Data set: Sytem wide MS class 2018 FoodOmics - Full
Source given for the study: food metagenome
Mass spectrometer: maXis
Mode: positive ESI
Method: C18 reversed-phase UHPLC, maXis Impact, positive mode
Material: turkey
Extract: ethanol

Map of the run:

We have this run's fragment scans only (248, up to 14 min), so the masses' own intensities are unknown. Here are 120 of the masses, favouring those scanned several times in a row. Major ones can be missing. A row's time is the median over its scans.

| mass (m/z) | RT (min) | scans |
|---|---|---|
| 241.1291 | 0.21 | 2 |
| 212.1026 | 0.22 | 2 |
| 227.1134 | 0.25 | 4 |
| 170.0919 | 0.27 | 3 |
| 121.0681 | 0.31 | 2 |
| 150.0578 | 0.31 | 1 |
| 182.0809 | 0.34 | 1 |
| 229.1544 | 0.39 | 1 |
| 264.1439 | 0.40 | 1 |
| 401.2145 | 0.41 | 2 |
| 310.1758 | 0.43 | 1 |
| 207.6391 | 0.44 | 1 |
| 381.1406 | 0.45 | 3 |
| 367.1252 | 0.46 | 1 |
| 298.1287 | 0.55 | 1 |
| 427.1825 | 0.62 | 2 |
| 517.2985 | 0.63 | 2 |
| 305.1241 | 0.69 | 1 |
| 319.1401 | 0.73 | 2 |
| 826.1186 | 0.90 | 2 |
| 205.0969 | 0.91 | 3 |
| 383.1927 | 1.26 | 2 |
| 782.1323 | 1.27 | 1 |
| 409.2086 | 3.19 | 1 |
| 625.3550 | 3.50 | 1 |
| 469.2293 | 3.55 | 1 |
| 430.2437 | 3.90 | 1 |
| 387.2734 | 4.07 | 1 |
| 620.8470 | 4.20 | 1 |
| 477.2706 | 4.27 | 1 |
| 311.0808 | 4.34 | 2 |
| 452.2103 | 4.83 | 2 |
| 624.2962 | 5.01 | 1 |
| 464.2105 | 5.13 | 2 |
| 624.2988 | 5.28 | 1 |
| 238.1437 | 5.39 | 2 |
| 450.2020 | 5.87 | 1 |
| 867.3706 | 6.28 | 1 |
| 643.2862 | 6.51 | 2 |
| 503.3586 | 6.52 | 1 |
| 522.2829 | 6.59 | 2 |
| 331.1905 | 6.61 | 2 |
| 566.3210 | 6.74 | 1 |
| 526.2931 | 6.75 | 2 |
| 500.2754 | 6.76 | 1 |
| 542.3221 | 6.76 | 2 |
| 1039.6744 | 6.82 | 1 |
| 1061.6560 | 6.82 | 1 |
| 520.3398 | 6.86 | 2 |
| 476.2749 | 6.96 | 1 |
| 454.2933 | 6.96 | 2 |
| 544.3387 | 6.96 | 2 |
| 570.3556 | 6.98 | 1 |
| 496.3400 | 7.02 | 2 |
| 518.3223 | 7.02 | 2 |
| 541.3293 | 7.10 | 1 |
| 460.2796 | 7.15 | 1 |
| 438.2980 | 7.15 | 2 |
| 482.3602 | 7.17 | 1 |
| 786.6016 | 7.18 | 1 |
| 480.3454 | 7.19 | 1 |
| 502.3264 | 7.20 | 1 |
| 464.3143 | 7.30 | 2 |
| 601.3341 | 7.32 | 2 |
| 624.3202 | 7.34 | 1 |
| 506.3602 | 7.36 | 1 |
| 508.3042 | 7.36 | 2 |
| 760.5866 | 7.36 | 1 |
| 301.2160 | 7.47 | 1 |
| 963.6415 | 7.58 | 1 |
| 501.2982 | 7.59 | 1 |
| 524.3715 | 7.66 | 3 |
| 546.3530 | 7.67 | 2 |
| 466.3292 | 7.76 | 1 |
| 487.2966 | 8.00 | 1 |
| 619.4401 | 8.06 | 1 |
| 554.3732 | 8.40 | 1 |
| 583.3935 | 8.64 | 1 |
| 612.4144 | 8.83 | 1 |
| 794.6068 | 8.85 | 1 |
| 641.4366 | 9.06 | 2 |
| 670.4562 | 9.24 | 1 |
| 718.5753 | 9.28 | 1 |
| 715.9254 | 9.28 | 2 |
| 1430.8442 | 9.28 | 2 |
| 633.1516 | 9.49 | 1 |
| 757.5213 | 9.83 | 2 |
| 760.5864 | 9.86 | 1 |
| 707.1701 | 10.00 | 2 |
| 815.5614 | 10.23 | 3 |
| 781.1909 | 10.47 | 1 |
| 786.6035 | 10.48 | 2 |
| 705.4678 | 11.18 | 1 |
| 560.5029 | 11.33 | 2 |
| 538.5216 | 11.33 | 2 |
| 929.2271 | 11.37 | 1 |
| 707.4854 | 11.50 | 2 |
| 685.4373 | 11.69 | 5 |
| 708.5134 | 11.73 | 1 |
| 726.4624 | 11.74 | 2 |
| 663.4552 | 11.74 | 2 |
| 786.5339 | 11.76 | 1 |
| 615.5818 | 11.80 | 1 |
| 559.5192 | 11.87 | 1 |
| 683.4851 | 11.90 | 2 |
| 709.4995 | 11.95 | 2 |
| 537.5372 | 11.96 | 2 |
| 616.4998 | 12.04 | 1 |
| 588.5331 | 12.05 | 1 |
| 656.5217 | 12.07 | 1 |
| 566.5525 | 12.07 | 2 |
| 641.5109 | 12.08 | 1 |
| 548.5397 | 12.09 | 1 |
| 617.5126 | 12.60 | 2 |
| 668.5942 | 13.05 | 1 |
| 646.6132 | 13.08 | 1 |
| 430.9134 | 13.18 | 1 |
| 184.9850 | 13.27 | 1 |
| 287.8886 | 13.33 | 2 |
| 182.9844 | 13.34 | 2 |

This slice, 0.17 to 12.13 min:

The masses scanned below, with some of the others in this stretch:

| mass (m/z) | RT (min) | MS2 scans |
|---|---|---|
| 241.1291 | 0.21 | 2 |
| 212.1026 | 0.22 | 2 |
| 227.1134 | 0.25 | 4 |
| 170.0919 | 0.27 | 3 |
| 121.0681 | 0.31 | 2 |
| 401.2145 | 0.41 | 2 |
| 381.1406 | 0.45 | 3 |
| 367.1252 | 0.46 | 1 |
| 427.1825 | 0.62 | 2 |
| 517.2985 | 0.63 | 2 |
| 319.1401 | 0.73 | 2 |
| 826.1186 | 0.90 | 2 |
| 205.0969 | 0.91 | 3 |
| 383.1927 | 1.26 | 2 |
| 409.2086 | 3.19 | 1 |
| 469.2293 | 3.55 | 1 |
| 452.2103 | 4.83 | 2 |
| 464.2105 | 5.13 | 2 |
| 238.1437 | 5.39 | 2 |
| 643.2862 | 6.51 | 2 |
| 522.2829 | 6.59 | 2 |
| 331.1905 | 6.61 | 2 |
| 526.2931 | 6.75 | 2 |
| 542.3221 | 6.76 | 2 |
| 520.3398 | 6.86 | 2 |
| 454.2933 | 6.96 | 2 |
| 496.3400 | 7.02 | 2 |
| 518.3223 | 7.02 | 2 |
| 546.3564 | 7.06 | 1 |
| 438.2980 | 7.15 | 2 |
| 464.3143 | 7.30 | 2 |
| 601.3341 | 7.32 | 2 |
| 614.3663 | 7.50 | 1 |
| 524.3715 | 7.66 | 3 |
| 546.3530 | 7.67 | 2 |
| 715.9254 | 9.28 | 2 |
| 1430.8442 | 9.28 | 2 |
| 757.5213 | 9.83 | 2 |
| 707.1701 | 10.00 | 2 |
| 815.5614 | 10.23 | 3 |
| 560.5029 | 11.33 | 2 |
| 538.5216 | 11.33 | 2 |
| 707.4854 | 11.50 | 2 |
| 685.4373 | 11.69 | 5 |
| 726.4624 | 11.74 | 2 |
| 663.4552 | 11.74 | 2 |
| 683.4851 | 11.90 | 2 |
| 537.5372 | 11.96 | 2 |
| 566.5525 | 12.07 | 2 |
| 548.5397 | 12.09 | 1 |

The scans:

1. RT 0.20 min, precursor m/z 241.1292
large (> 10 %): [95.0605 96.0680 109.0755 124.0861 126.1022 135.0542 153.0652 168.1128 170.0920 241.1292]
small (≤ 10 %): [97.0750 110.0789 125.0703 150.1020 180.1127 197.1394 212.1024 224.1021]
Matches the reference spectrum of Anserine. Formula C10H16N4O3, ion [M+H]+, structure O=C(CCN)NC(Cc1cncn1C)C(=O)O. Belongs to Organic acids and derivatives > Peptidomimetics.
Annotated peaks:
m/z 95.0605 C5H7N2+ from *Cc1cncn1C
m/z 97.0750 C5H9N2+ from *Cc1cncn1C
m/z 109.0755 C6H9N2+
m/z 124.0861 C6H10N3+
m/z 126.1022 C6H12N3+
m/z 135.0542 C7H7N2O+
m/z 150.1020 C8H12N3+ (C2H5NO3 lost)
m/z 153.0652 C7H9N2O2+ from *C(Cc1cncn1C)C(=O)O
m/z 168.1128 C8H14N3O+ (C2H3NO2 lost)
m/z 170.0920 C7H12N3O2+ from *NC(Cc1cncn1C)C(=O)O
m/z 180.1127 C9H14N3O+ (CH3NO2 lost)
m/z 197.1394 C9H17N4O+ (CO2 lost)
m/z 212.1024 C9H14N3O3+ (CH3N lost)
m/z 224.1021 C10H14N3O3+ (NH3 lost)
m/z 241.1292 C10H17N4O3+ precursor

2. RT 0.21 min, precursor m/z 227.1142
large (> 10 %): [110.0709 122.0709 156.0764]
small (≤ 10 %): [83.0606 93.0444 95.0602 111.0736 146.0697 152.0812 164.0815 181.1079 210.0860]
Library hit: Carnosine; C9H14N4O3; [M+H]+; NCCC(O)=NC(Cc1cnc[nH]1)C(=O)O. Class: Peptidomimetics.
Annotated peaks:
m/z 83.0606 C4H7N2+ from *Cc1cnc[nH]1
m/z 93.0444 C5H5N2+
m/z 95.0602 C5H7N2+
m/z 110.0709 C5H8N3+ histidine immonium
m/z 122.0709 C6H8N3+
m/z 152.0812 C7H10N3O+ (C2H5NO2 lost)
m/z 156.0764 C6H10N3O2+ (C3H5NO lost)
m/z 164.0815 C8H10N3O+ (CH5NO2 lost)
m/z 181.1079 C8H13N4O+ (CH2O2 lost)
m/z 210.0860 C9H12N3O3+ (NH3 lost)

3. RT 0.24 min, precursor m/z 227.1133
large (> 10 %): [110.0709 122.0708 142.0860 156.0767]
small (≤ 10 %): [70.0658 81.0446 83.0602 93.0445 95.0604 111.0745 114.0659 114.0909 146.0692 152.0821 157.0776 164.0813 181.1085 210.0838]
C9H14N4O3, seen as [M+H]+. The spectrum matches Carnosine, NCCC(O)=NC(Cc1cnc[nH]1)C(=O)O (MSI level 2). Compound class: Organic acids and derivatives / Peptidomimetics.
Annotated peaks:
m/z 83.0602 C4H7N2+ from *Cc1cnc[nH]1
m/z 93.0445 C5H5N2+
m/z 95.0604 C5H7N2+
m/z 110.0709 C5H8N3+ histidine immonium
m/z 122.0708 C6H8N3+
m/z 152.0821 C7H10N3O+ (C2H5NO2 lost)
m/z 156.0767 C6H10N3O2+ (C3H5NO lost)
m/z 164.0813 C8H10N3O+ (CH5NO2 lost)
m/z 181.1085 C8H13N4O+ (CH2O2 lost)

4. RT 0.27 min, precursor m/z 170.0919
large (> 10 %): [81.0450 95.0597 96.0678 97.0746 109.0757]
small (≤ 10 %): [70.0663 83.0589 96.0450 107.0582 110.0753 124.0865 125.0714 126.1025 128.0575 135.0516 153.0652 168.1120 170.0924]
Putatively 3-methylhistidine (C7H11N3O2, [M+H]+): C(c1cncn1C)C(N)C(=O)O. (Organic acids and derivatives > Carboxylic acids and derivatives).
Annotated peaks:
m/z 81.0450 C4H5N2+ from *c1cncn1C
m/z 95.0597 C5H7N2+ from *Cc1cncn1C
m/z 109.0757 C6H9N2+ (CH3NO2 lost)
m/z 125.0714 C6H9N2O+ (CH3NO lost)
m/z 126.1025 C6H12N3+ (CO2 lost)
m/z 153.0652 C7H9N2O2+ (NH3 lost)
m/z 170.0924 C7H12N3O2+ precursor

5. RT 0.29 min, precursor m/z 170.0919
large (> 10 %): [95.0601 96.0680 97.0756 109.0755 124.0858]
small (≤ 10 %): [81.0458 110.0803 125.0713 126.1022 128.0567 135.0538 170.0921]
C7H11N3O2, seen as [M+H]+. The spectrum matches 3-methylhistidine, Cn1cncc1CC(N)C(=O)O (MSI level 2). (Organic acids and derivatives > Carboxylic acids and derivatives).
Annotated peaks:
m/z 95.0601 C5H7N2+ from *Cc1cncn1C
m/z 97.0756 C5H9N2+ from *Cc1cncn1C
m/z 109.0755 C6H9N2+ (CH3NO2 lost)
m/z 126.1022 C6H12N3+ (CO2 lost)
m/z 170.0921 C7H12N3O2+ precursor

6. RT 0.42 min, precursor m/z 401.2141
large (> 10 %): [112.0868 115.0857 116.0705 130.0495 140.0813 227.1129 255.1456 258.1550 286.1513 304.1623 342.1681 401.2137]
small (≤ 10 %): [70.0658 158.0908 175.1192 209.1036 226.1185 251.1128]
Likely formula C16H28N6O6 ([M+H]+, ion C16H29N6O6+). Class: Polypeptides.
Annotated peaks:
m/z 70.0658 C4H8N+
m/z 112.0868 C5H10N3+
m/z 115.0857 C5H11N2O+
m/z 116.0705 C5H10NO2+
m/z 130.0495 C5H8NO3+
m/z 140.0813 C6H10N3O+
m/z 175.1192 C6H15N4O2+
m/z 209.1036 C9H13N4O2+
m/z 226.1185 C10H16N3O3+
m/z 227.1129 C9H15N4O3+
m/z 251.1128 C11H15N4O3+
m/z 258.1550 C10H20N5O3+
m/z 401.2137 C16H29N6O6+ precursor

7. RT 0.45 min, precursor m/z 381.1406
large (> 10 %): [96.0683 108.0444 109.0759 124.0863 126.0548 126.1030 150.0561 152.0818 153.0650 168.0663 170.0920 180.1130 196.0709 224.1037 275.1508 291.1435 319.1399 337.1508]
Neutral losses: CO2 to 337.1508. Fragments with one fitting formula: 126.0548 C6H8NO2+, 124.0863 C6H10N3+, 109.0759 C6H9N2+, 108.0444 C6H6NO+. Candidate ion formulas, none certain: C16H21N4O7+ 0.46.

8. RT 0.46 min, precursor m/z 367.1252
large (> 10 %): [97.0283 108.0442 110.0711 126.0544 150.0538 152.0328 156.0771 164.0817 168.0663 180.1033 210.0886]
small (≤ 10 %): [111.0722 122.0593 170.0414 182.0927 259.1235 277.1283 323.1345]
Tentative composition C15H19N4O7+.
Annotated peaks:
m/z 97.0283 C5H5O2+
m/z 108.0442 C6H6NO+
m/z 110.0711 C5H8N3+
m/z 122.0593 C7H8NO+
m/z 126.0544 C6H8NO2+
m/z 150.0538 C8H8NO2+
m/z 156.0771 C6H10N3O2+
m/z 164.0817 C8H10N3O+
m/z 182.0927 C8H12N3O2+
m/z 277.1283 C13H17N4O3+ (C2H2O4 lost)
m/z 323.1345 C14H19N4O5+ (CO2 lost)

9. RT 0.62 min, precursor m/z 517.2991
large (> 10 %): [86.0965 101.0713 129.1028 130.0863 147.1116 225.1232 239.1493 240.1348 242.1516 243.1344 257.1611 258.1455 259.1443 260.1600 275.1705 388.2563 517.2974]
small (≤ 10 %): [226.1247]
Likely formula C22H40N6O8 ([M+H]+, ion C22H41N6O8+).
Annotated peaks:
m/z 86.0965 C5H12N+
m/z 101.0713 C4H9N2O+
m/z 129.1028 C6H13N2O+
m/z 130.0863 C6H12NO2+
m/z 147.1116 C6H15N2O2+
m/z 225.1232 C11H17N2O3+
m/z 257.1611 C11H21N4O3+
m/z 259.1443 C15H19N2O2+
m/z 260.1600 C11H22N3O4+
m/z 275.1705 C11H23N4O4+
m/z 517.2974 C22H41N6O8+ precursor

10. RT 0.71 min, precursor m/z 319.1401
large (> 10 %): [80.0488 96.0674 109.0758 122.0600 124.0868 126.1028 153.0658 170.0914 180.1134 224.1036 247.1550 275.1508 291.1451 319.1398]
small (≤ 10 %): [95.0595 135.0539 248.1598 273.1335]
Likely formula C15H18N4O4 ([M+H]+, ion C15H19N4O4+). Class: Carboxylic acids and derivatives.
Ranked candidates for C15H18N4O4 [M+H]+:
Cn1cncc1CC(NC(=O)CCn1cccc1C=O)C(=O)O (in silico) (23%)
not listed (77%)
Annotated peaks:
m/z 80.0488 C5H6N+
m/z 95.0595 C5H7N2+
m/z 109.0758 C6H9N2+
m/z 122.0600 C7H8NO+
m/z 124.0868 C6H10N3+
m/z 126.1028 C6H12N3+
m/z 135.0539 C7H7N2O+
m/z 153.0658 C7H9N2O2+
m/z 170.0914 C7H12N3O2+
m/z 180.1134 C9H14N3O+
m/z 247.1550 C13H19N4O+ (C2O3 lost)
m/z 273.1335 C14H17N4O2+ (CH2O2 lost)
m/z 275.1508 C14H19N4O2+ (CO2 lost)
m/z 291.1451 C14H19N4O3+ (CO lost)
m/z 319.1398 C15H19N4O4+ precursor

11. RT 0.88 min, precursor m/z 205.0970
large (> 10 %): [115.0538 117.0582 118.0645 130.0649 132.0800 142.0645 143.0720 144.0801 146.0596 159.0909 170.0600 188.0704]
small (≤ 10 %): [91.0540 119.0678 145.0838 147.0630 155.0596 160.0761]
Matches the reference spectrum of Tryptophan. Formula C11H12N2O2, ion [M+H]+, structure NC(Cc1c[nH]c2ccccc12)C(=O)O. Belongs to Organoheterocyclic compounds > Indoles and derivatives.
Annotated peaks:
m/z 91.0540 C7H7+
m/z 115.0538 C9H7+ (C2H6N2O2 lost)
m/z 118.0645 C8H8N+ from *c1c[nH]c2ccccc12
m/z 130.0649 C9H8N+ indolylmethyl (quinolinium)
m/z 132.0800 C9H10N+ from *Cc1c[nH]c2ccccc12
m/z 142.0645 C10H8N+ (CH5NO2 lost)
m/z 143.0720 C10H9N+•
m/z 144.0801 C10H10N+ (CH3NO2 lost)
m/z 146.0596 C9H8NO+ (C2H5NO lost)
m/z 159.0909 C10H11N2+ tryptophan immonium
m/z 170.0600 C11H8NO+ (H2O + NH3 lost)
m/z 188.0704 C11H10NO2+ (NH3 lost)

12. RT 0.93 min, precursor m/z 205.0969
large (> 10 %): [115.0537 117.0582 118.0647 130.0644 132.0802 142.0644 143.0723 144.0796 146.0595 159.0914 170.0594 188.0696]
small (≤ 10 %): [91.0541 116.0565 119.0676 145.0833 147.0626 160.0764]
Level 2: Tryptophan | C11H12N2O2 | [M+H]+ | NC(Cc1c[nH]c2ccccc12)C(=O)O Stereochemistry is not determined. Belongs to Organoheterocyclic compounds / Indoles and derivatives.
Annotated peaks:
m/z 91.0541 C7H7+
m/z 115.0537 C9H7+ (C2H6N2O2 lost)
m/z 118.0647 C8H8N+ from *c1c[nH]c2ccccc12
m/z 130.0644 C9H8N+ indolylmethyl (quinolinium)
m/z 132.0802 C9H10N+ from *Cc1c[nH]c2ccccc12
m/z 142.0644 C10H8N+ (CH5NO2 lost)
m/z 143.0723 C10H9N+•
m/z 144.0796 C10H10N+ (CH3NO2 lost)
m/z 146.0595 C9H8NO+ (C2H5NO lost)
m/z 159.0914 C10H11N2+ tryptophan immonium
m/z 170.0594 C11H8NO+ (H2O + NH3 lost)
m/z 188.0696 C11H10NO2+ (NH3 lost)

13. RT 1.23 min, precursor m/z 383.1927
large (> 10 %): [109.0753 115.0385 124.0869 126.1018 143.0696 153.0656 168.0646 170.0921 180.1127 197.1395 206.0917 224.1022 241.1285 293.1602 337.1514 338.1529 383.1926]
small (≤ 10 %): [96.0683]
Likely formula C17H26N4O6 ([M+H]+, ion C17H27N4O6+). Class: Peptidomimetics.
Ranked candidates for C17H26N4O6 [M+H]+:
CCOC(=O)CCCC(=O)NCCC(=O)NC(Cc1cncn1C)C(=O)O (in silico) (19%)
not listed (81%)
Annotated peaks:
m/z 109.0753 C6H9N2+
m/z 115.0385 C5H7O3+
m/z 124.0869 C6H10N3+
m/z 126.1018 C6H12N3+
m/z 143.0696 C7H11O3+
m/z 153.0656 C7H9N2O2+
m/z 168.0646 C8H10NO3+
m/z 170.0921 C7H12N3O2+
m/z 180.1127 C9H14N3O+
m/z 197.1395 C9H17N4O+
m/z 206.0917 C10H12N3O2+
m/z 224.1022 C10H14N3O3+
m/z 241.1285 C10H17N4O3+
m/z 293.1602 C14H21N4O3+ (C3H6O3 lost)
m/z 383.1926 C17H27N4O6+ precursor

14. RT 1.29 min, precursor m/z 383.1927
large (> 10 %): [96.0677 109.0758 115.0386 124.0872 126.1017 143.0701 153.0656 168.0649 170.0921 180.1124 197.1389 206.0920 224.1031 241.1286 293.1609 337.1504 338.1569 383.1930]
Likely formula C17H26N4O6 ([M+H]+, ion C17H27N4O6+). Class: Peptidomimetics.
Ranked candidates for C17H26N4O6 [M+H]+:
CCOC(=O)CCCC(=O)NCCC(=O)NC(Cc1cncn1C)C(=O)O (in silico) (19%)
not listed (81%)
Annotated peaks:
m/z 109.0758 C6H9N2+
m/z 115.0386 C5H7O3+
m/z 124.0872 C6H10N3+
m/z 126.1017 C6H12N3+
m/z 143.0701 C7H11O3+
m/z 153.0656 C7H9N2O2+
m/z 168.0649 C8H10NO3+
m/z 170.0921 C7H12N3O2+
m/z 180.1124 C9H14N3O+
m/z 197.1389 C9H17N4O+
m/z 206.0920 C10H12N3O2+
m/z 224.1031 C10H14N3O3+
m/z 241.1286 C10H17N4O3+
m/z 293.1609 C14H21N4O3+ (C3H6O3 lost)
m/z 337.1504 C15H21N4O5+ (C2H6O lost)
m/z 383.1930 C17H27N4O6+ precursor

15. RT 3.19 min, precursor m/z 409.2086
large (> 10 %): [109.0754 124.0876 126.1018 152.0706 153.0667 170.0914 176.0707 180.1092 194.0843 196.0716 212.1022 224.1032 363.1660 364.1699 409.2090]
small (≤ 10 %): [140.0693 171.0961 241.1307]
Neutral losses: C2H6O to 363.1660. Fragments with one fitting formula: 170.0914 C7H12N3O2+, 152.0706 C8H10NO2+, 126.1018 C6H12N3+, 109.0754 C6H9N2+. Candidate ion formulas, none certain: C19H29N4O6+ 0.25.

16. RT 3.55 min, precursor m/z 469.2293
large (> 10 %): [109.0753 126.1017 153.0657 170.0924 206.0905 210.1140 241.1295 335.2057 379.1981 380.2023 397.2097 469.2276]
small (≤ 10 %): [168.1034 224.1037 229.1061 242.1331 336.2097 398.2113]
Fragments with one fitting formula: 126.1017 C6H12N3+, 109.0753 C6H9N2+.

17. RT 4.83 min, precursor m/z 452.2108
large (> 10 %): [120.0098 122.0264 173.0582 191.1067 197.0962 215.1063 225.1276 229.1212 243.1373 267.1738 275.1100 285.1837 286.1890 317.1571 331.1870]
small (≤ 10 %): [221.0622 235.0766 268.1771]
Likely formula C23H33NO6S ([M+H]+, ion C23H34NO6S+). Class: Prenol lipids.
Annotated peaks:
m/z 122.0264 C3H8NO2S+
m/z 173.0582 C11H9O2+
m/z 191.1067 C12H15O2+
m/z 197.0962 C14H13O+
m/z 215.1063 C14H15O2+
m/z 221.0622 C12H13O2S+
m/z 225.1276 C16H17O+
m/z 229.1212 C15H17O2+
m/z 243.1373 C16H19O2+
m/z 267.1738 C19H23O+
m/z 275.1100 C16H19O2S+
m/z 285.1837 C19H25O2+
m/z 317.1571 C19H25O2S+

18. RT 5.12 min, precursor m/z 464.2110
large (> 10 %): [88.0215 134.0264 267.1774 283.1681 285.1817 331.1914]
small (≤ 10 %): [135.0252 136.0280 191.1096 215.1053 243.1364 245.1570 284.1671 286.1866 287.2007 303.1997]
No confident match or formula.

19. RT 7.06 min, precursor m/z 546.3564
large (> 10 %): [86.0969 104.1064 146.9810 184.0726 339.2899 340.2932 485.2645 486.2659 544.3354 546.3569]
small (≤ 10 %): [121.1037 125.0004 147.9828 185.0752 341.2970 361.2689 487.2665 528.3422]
Likely formula C28H52NO7P ([M+H]+, ion C28H53NO7P+).

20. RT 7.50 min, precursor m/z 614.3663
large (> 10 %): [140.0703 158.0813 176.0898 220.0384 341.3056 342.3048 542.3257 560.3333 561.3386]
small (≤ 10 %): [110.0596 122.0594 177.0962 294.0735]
Neutral losses: 3 H2O to 560.3333. Fragments with one fitting formula: 158.0813 C7H12NO3+, 140.0703 C7H10NO2+.

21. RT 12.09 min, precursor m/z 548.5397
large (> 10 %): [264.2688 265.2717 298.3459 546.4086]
Probably Cer 36:1;O2, C36H71NO3, as [M+H-H2O]+.
Annotated peaks:
m/z 264.2688 C18H34N+
m/z 298.3459 C20H44N+

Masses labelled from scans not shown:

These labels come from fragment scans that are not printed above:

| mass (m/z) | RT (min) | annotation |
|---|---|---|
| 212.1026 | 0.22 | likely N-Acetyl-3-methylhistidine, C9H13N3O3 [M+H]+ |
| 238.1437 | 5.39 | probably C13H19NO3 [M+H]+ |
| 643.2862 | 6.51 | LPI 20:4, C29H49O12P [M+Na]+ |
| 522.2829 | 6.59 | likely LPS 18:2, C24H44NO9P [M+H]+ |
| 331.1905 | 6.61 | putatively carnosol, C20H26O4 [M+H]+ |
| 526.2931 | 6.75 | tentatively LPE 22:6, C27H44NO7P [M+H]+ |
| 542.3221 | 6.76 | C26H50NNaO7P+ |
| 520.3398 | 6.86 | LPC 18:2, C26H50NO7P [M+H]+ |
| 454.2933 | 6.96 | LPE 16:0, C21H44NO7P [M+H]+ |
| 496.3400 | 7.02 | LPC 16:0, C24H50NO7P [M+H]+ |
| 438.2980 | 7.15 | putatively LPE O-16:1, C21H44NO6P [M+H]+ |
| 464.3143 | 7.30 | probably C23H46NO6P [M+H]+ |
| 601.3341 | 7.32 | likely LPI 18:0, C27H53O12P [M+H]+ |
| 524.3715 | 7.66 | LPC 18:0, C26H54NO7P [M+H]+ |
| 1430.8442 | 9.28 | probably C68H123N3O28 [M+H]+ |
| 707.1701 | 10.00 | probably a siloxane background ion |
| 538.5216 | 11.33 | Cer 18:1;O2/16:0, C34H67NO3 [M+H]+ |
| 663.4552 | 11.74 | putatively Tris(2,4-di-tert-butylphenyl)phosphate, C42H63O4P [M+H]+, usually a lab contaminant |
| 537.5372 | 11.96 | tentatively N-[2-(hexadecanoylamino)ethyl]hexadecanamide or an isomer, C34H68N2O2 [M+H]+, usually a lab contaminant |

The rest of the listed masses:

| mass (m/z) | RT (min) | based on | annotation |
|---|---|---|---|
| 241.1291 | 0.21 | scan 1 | putatively Anserine, C10H16N4O3 [M+H]+ |
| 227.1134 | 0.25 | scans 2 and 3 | putatively Carnosine, C9H14N4O3 [M+H]+ |
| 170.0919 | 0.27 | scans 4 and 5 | putatively 3-methylhistidine, C7H11N3O2 [M+H]+ |
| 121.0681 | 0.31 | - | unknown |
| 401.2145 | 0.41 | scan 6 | probably C16H28N6O6 [M+H]+ |
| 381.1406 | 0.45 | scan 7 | unknown |
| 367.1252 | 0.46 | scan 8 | tentatively C15H19N4O7+ |
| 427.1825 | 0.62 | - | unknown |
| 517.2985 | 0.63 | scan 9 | probably C22H40N6O8 [M+H]+ |
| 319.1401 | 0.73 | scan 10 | probably C15H18N4O4 [M+H]+ |
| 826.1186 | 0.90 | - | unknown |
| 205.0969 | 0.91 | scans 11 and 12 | putatively Tryptophan, C11H12N2O2 [M+H]+ |
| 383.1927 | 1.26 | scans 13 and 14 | probably C17H26N4O6 [M+H]+ |
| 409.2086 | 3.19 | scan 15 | unknown |
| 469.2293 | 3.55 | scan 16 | unknown |
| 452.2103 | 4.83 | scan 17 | probably C23H33NO6S [M+H]+ |
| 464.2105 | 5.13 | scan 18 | unknown |
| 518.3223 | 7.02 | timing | probably [M+Na]+ of the molecule that gives 496.3400 (LPC 16:0) |
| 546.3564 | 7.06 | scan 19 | probably C28H52NO7P [M+H]+ |
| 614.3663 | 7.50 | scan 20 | unknown |
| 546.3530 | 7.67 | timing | probably [M+Na]+ of the molecule that gives 524.3715 (LPC 18:0) |
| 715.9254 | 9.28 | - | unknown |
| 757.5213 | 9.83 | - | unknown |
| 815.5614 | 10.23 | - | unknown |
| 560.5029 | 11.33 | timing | probably [M+Na]+ of the molecule that gives 538.5216 (Cer 18:1;O2/16:0) |
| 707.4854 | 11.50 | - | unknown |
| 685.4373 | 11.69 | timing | probably [M+Na]+ of the molecule that gives 663.4552 (putatively Tris(2,4-di-tert-butylphenyl)phosphate), usually a lab contaminant |
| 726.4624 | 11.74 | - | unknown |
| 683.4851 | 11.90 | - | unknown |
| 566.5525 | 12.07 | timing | probably [M+H]+ of the molecule that gives 548.5397 (likely Cer 36:1;O2) |
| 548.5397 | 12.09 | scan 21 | likely Cer 36:1;O2, C36H71NO3 [M+H-H2O]+ |

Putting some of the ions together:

- At 7.02 min, 2 masses probably come from one molecule, LPC 16:0 (C24H50NO7P): 496.3400 [M+H]+ and 518.3223 [M+Na]+.
- At 7.66 min, 2 masses probably come from one molecule, LPC 18:0 (C26H54NO7P): 524.3715 [M+H]+ and 546.3530 [M+Na]+.
- At 11.33 min, 2 masses probably come from one molecule, Cer 18:1;O2/16:0 (C34H67NO3): 538.5216 [M+H]+ and 560.5029 [M+Na]+.
- At 11.74 min, 2 masses probably come from one molecule, putatively Tris(2,4-di-tert-butylphenyl)phosphate (C42H63O4P), usually a lab contaminant: 663.4552 [M+H]+ and 685.4373 [M+Na]+.
- At 12.09 min, 2 masses probably come from one molecule, likely Cer 36:1;O2 (C36H71NO3): 548.5397 [M+H-H2O]+ and 566.5525 [M+H]+.